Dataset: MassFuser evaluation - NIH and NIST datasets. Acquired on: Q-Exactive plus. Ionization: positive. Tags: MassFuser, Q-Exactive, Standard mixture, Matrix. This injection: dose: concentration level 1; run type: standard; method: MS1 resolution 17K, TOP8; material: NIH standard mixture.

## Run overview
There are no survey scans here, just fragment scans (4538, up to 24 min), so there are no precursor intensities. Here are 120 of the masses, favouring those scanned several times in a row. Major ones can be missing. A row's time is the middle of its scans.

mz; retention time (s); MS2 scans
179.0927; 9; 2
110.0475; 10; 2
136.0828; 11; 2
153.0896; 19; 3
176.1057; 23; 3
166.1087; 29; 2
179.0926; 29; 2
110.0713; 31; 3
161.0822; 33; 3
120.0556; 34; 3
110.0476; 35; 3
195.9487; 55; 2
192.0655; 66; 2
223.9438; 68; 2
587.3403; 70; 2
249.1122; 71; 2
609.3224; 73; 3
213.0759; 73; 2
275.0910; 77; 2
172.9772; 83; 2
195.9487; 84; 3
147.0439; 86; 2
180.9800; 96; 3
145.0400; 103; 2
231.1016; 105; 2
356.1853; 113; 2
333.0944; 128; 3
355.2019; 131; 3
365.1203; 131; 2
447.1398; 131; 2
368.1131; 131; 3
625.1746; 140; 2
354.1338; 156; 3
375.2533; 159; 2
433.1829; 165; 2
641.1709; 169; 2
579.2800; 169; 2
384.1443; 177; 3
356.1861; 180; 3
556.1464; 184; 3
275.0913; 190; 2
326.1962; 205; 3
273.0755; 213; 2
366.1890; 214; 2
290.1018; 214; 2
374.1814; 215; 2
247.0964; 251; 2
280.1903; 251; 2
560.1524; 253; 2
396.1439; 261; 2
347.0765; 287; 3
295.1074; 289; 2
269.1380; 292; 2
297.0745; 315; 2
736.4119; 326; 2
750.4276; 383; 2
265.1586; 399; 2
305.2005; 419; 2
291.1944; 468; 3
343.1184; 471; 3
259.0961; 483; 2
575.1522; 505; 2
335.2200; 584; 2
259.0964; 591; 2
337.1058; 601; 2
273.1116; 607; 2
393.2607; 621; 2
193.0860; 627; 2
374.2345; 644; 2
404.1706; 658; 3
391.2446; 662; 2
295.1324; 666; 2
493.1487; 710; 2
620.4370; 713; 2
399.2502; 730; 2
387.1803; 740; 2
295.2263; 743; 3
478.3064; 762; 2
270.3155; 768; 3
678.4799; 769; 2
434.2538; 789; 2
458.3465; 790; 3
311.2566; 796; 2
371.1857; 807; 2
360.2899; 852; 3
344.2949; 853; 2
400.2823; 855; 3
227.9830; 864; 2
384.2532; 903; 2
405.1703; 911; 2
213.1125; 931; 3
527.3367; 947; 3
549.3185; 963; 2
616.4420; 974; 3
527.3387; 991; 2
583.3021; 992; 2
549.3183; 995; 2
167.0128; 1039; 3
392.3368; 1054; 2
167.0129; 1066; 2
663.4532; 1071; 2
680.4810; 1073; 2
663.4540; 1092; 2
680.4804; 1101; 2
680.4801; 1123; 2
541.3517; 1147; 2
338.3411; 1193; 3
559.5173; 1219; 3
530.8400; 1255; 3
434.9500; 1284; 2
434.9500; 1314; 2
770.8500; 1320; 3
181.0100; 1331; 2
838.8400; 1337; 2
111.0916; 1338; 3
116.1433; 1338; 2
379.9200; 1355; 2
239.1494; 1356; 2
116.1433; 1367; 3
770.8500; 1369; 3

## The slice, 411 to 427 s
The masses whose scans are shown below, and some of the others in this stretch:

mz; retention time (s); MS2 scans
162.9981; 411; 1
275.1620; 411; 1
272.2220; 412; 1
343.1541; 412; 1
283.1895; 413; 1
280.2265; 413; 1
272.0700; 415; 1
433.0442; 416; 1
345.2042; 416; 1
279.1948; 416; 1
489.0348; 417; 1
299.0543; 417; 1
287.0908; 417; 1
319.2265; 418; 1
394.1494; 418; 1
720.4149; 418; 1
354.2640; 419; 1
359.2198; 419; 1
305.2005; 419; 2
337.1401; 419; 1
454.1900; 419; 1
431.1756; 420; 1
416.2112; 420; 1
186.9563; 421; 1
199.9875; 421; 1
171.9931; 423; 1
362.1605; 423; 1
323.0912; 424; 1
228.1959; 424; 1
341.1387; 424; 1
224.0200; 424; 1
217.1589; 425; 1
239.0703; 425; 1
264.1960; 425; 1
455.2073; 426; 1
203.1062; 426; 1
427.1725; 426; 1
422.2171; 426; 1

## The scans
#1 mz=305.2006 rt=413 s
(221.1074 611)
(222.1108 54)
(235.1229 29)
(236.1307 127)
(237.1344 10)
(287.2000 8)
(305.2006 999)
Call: Candidate ion formulas, none certain: C21H25N2+, score 0.84. Under C21H25N2+: assigned ions: 235.1229 C16H15N2+, 221.1074 C15H13N2+.

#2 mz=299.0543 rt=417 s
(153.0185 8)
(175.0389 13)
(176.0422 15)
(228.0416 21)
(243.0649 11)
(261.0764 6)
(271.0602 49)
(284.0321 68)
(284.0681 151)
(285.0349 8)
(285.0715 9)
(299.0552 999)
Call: Tentative composition C16H11O6+.

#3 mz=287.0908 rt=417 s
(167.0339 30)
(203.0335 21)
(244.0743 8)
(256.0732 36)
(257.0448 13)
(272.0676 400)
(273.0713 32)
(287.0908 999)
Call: Tentative composition C16H15O5+. Estimated probability 0.63.
Fragment ions: 167.0339: C8H7O4+ (C8H8O lost) | 203.0335: C11H7O4+ (C5H8O lost) | 272.0676: C15H12O5+• | 287.0908: precursor

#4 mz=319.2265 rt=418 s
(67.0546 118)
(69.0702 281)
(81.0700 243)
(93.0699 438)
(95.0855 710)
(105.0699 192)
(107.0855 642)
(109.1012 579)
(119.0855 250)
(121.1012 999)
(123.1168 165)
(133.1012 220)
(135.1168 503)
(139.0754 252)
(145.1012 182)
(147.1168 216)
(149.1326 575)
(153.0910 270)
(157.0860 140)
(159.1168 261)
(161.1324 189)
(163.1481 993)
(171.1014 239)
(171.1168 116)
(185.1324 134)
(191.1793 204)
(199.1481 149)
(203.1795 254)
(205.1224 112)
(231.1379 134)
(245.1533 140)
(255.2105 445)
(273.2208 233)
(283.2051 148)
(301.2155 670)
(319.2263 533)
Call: Composition C20H31O3+; not identified further. Estimated probability 0.99.
Fragment ions: 67.0546: C5H7+ | 69.0702: C5H9+ | 81.0700: C6H9+ | 93.0699: C7H9+ | 95.0855: C7H11+ | 105.0699: C8H9+ | 107.0855: C8H11+ | 109.1012: C8H13+ | 119.0855: C9H11+ | 121.1012: C9H13+ (C11H18O3 lost) | 123.1168: C9H15+ (C11H16O3 lost) | 133.1012: C10H13+ (C10H18O3 lost) | 135.1168: C10H15+ (C10H16O3 lost) | 139.0754: C8H11O2+ (C12H20O lost) | 145.1012: C11H13+ (C9H18O3 lost) | 147.1168: C11H15+ (C9H16O3 lost) | 149.1326: C11H17+ (C9H14O3 lost) | 153.0910: C9H13O2+ (C11H18O lost) | 157.0860: C8H13O3+ (C12H18 lost) | 159.1168: C12H15+ (C8H16O3 lost) | 161.1324: C12H17+ (C8H14O3 lost) | 163.1481: C12H19+ (C8H12O3 lost) | 171.1014: C9H15O3+ (C11H16 lost) | 171.1168: C13H15+ (C7H16O3 lost) | 185.1324: C14H17+ (C6H14O3 lost) | 191.1793: C14H23+ (C6H8O3 lost) | 199.1481: C15H19+ (C5H12O3 lost) | 203.1795: C15H23+ (C5H8O3 lost) | 205.1224: C13H17O2+ (C7H14O lost) | 231.1379: C15H19O2+ (C5H12O lost) | 245.1533: C16H21O2+ (C4H10O lost) | 255.2105: C19H27+ (CH2O2 + H2O lost) | 273.2208: C19H29O+ (CH2O2 lost) | 283.2051: C20H27O+ (2 H2O lost) | 301.2155: C20H29O2+ (H2O lost) | 319.2263: precursor

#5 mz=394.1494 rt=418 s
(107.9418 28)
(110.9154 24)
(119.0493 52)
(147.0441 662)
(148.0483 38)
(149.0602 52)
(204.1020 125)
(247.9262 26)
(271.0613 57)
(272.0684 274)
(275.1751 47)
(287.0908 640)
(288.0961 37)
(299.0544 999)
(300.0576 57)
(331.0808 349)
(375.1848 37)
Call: [M+NH4]+ of C19H20O8; best candidate, uncertain: Ethyl Asterrate, CCOC(=O)c1c(O)cc(C)cc1Oc1c(OC)cc(O)cc1C(=O)OC. Estimated probability 0.50. Likely class: Benzene and substituted derivatives.
Ranked candidates for C19H20O8 [M+NH4]+: 50% Ethyl Asterrate, CCOC(=O)c1c(O)cc(C)cc1Oc1c(OC)cc(O)cc1C(=O)OC | 9% Pestalotione D, CCOC(=O)c1c(O)cc(C)cc1Oc1c(O)cc(OC)cc1C(=O)OC | 4% Pestalotether F, CCOC(=O)c1c(O)cc(C)cc1Oc1cc(OC)cc(C(=O)OC)c1O | 37% not listed
Fragment ions: 119.0493: C8H7O+ | 147.0441: C9H7O2+ | 149.0602: C9H9O2+ | 204.1020: C12H14NO2+ (C7H10O6 lost) | 272.0684: C15H12O5+• | 287.0908: C16H15O5+ (C3H9NO3 lost) | 299.0544: C16H11O6+ | 331.0808: C17H15O7+

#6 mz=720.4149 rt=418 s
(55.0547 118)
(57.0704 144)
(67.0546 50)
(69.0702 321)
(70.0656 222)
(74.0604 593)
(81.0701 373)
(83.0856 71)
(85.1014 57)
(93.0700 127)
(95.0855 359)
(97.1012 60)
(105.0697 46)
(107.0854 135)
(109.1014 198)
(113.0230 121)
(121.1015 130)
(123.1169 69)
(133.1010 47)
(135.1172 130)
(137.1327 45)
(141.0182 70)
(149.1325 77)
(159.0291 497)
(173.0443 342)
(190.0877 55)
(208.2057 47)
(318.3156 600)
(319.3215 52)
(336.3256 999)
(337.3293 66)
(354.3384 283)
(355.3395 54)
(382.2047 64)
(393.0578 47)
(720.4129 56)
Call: Ion C35H62NO14+, likely [M+H]+ of C35H61NO14; structure open. Estimated probability 0.76.
Ranked candidates for C35H61NO14 [M+H]+: 8% CCCCC(C)C(OC(=O)CC(CC(=O)O)C(=O)O)C(CC(C)CCCCCCC(O)CC(O)C(C)N)OC(=O)CC(CC(=O)O)C(=O)OC | 3% CCCCC(C)C(OC(=O)CC(CC(=O)O)C(=O)O)C(CC(C)CCCCCCCCC(O)C(O)C(C)N)OC(=O)CC(CC(=O)O)C(=O)O (in silico) | 89% not listed
Fragment ions: 55.0547: C4H7+ | 57.0704: C4H9+ | 67.0546: C5H7+ | 69.0702: C5H9+ | 70.0656: C4H8N+ | 74.0604: C3H8NO+ | 81.0701: C6H9+ | 83.0856: C6H11+ | 85.1014: C6H13+ | 93.0700: C7H9+ | 95.0855: C7H11+ | 97.1012: C7H13+ | 105.0697: C8H9+ | 107.0854: C8H11+ | 109.1014: C8H13+ | 113.0230: C5H5O3+ | 121.1015: C9H13+ | 123.1169: C9H15+ | 133.1010: C10H13+ | 135.1172: C10H15+ | 137.1327: C10H17+ | 141.0182: C6H5O4+ | 149.1325: C11H17+ | 159.0291: C6H7O5+ | 173.0443: C7H9O5+ | 208.2057: C14H26N+ | 318.3156: C22H40N+ | 336.3256: C22H42NO+ | 354.3384: C22H44NO2+ | 720.4129: precursor

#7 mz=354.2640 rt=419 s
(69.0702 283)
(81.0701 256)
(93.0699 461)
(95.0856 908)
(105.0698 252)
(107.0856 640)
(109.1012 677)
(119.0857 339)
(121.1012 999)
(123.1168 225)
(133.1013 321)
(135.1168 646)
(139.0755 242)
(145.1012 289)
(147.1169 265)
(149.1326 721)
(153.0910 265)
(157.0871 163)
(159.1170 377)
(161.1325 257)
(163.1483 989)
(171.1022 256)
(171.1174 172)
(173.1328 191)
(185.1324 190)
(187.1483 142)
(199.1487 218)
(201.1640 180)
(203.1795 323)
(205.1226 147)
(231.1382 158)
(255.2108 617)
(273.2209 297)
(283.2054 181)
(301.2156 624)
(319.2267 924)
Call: Ion C20H36NO4+, likely [M+NH4]+ of C20H32O4; structure open. Estimated probability 0.98.
Fragment ions: 69.0702: C5H9+ | 81.0701: C6H9+ | 93.0699: C7H9+ | 95.0856: C7H11+ | 105.0698: C8H9+ | 107.0856: C8H11+ | 109.1012: C8H13+ | 119.0857: C9H11+ | 121.1012: C9H13+ | 123.1168: C9H15+ | 133.1013: C10H13+ | 135.1168: C10H15+ | 139.0755: C8H11O2+ | 145.1012: C11H13+ | 147.1169: C11H15+ | 149.1326: C11H17+ | 153.0910: C9H13O2+ | 159.1170: C12H15+ | 161.1325: C12H17+ (C8H19NO4 lost) | 163.1483: C12H19+ (C8H17NO4 lost) | 171.1022: C9H15O3+ (C11H21NO lost) | 171.1174: C13H15+ | 173.1328: C13H17+ | 185.1324: C14H17+ | 187.1483: C14H19+ | 203.1795: C15H23+ (C5H13NO4 lost) | 255.2108: C19H27+ | 273.2209: C19H29O+ | 283.2054: C20H27O+ | 301.2156: C20H29O2+ (2 H2O + NH3 lost) | 319.2267: C20H31O3+ (H2O + NH3 lost)

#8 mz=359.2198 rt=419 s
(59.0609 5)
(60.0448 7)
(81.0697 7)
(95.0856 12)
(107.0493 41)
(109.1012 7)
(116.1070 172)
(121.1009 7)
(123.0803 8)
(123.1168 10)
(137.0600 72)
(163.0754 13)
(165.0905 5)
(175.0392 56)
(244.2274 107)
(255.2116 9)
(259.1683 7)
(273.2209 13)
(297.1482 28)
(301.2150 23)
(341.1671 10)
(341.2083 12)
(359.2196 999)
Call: Appears at about the same time as scan 7, and together they fit one molecule, C20H32O4, as [M+NH4]+ there and [M+Na]+ here. So this ion is probably C20H32NaO4+.

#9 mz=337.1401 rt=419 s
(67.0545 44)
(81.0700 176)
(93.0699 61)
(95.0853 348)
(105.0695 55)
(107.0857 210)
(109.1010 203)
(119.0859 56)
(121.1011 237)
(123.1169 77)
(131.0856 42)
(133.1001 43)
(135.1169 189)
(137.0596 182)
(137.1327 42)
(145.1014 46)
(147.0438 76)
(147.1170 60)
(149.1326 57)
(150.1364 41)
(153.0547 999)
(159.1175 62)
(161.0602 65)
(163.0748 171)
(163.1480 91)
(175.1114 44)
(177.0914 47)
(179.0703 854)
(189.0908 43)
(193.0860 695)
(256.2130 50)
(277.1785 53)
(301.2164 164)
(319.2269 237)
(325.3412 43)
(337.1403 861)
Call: Small ions: 163.1480 C12H19+, 159.1175 C12H15+, 153.0547 C8H9O3+, 149.1326 C11H17+, 147.1170 C11H15+, 135.1169 C10H15+, 123.1169 C9H15+, 121.1011 C9H13+, 119.0859 C9H11+, 109.1010 C8H13+, 107.0857 C8H11+, 105.0695 C8H9+, 95.0853 C7H11+, 93.0699 C7H9+, 81.0700 C6H9+. Candidate ion formulas, none certain: C16H21N2O6+, score 0.16; C14H26O7P+, score 0.11.

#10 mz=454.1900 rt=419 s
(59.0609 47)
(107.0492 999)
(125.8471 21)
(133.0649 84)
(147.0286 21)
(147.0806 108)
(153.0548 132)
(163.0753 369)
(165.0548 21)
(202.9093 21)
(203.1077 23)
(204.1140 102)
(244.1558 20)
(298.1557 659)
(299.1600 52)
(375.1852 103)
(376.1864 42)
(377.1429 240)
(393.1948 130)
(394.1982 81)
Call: Small ions: 153.0548 C8H9O3+, 107.0492 C7H7O+.

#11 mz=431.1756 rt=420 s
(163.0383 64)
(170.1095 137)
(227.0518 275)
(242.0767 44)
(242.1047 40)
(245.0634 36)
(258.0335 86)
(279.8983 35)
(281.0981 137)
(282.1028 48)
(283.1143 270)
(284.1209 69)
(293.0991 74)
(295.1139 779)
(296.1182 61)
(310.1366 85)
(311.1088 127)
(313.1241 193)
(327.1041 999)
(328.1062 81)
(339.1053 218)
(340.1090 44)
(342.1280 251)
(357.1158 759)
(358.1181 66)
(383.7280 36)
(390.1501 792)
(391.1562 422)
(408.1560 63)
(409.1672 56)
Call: Candidate ion formulas, none certain: C21H27N4O4S+, score 0.12.

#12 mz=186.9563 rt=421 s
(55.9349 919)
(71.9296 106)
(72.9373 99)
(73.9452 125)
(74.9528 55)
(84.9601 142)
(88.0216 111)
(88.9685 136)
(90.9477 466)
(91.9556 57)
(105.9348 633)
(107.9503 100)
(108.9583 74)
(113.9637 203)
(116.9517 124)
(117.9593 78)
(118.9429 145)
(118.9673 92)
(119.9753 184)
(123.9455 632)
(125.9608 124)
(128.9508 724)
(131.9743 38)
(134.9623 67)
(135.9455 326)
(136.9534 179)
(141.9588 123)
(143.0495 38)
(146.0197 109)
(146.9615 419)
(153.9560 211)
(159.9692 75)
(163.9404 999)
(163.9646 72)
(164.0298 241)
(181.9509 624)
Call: Likely inorganic or metal-containing ion. Estimated probability 0.80.

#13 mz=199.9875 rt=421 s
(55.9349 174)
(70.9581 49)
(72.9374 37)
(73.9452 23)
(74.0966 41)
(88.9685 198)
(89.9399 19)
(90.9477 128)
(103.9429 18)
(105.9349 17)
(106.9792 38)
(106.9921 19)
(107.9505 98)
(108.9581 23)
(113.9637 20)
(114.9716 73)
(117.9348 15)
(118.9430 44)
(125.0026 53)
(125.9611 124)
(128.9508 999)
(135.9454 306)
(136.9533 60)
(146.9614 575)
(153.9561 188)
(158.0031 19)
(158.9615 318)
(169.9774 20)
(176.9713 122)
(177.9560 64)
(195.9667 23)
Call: Likely inorganic or metal-containing ion. Estimated probability 0.80.

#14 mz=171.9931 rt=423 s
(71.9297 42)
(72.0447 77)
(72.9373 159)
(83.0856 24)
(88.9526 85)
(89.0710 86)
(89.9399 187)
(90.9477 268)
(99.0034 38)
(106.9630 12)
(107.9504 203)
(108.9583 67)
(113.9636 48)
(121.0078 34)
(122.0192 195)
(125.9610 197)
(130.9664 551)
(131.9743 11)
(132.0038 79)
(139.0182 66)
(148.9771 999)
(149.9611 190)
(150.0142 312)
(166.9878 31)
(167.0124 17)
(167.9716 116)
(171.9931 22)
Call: Likely inorganic or metal-containing ion. Estimated probability 0.80.

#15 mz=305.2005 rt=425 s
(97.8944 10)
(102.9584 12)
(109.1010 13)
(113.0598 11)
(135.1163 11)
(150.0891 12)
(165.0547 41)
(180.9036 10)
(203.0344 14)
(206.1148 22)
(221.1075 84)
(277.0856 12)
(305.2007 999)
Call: Small ions: 113.0598 C6H9O2+, 109.1010 C8H13+.

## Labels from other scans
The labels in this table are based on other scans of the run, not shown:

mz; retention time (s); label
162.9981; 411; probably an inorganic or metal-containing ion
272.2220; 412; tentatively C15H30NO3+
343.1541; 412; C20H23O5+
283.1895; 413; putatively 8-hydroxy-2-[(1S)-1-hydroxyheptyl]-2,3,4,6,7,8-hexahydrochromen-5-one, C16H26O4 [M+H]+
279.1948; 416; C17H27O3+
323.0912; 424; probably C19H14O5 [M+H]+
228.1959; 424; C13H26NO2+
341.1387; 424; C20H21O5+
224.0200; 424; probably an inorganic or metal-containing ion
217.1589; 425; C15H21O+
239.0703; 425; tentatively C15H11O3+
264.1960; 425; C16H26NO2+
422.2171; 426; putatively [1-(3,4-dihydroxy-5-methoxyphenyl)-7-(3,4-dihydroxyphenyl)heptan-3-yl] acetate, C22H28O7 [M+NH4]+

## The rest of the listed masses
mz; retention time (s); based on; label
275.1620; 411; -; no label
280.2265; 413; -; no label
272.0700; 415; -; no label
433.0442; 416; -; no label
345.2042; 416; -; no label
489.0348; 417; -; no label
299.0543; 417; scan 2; tentatively C16H11O6+
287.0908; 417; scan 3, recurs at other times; tentatively C16H15O5+ (perhaps background, or a peak's tail)
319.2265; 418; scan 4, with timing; probably [M+H-H2O]+ of the molecule that gives 354.2640 (C20H32O4)
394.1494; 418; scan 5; tentatively Ethyl Asterrate, C19H20O8 [M+NH4]+
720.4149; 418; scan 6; probably C35H61NO14 [M+H]+
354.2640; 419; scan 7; probably C20H32O4 [M+NH4]+
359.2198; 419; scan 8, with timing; probably [M+Na]+ of the molecule that gives 354.2640 (C20H32O4)
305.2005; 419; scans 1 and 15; no label
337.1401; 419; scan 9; no label
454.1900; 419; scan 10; no label
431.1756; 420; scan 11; no label
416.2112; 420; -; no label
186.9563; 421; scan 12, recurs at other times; probably an inorganic or metal-containing ion (perhaps background, or a peak's tail)
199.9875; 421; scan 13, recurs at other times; probably an inorganic or metal-containing ion (perhaps background, or a peak's tail)
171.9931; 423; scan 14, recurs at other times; probably an inorganic or metal-containing ion (perhaps background, or a peak's tail)
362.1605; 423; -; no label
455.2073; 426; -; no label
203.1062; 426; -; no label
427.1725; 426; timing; probably [M+Na]+ of the molecule that gives 422.2171 (C22H28O7)

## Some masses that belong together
- At 419 s, 3 masses probably come from one molecule, C20H32O4: 354.2640 [M+NH4]+, 359.2198 [M+Na]+ and 319.2265 [M+H-H2O]+.
- At 426 s, 2 masses probably come from one molecule, putatively [1-(3,4-dihydroxy-5-methoxyphenyl)-7-(3,4-dihydroxyphenyl)heptan-3-yl] acetate (C22H28O7): 422.2171 [M+NH4]+ and 427.1725 [M+Na]+.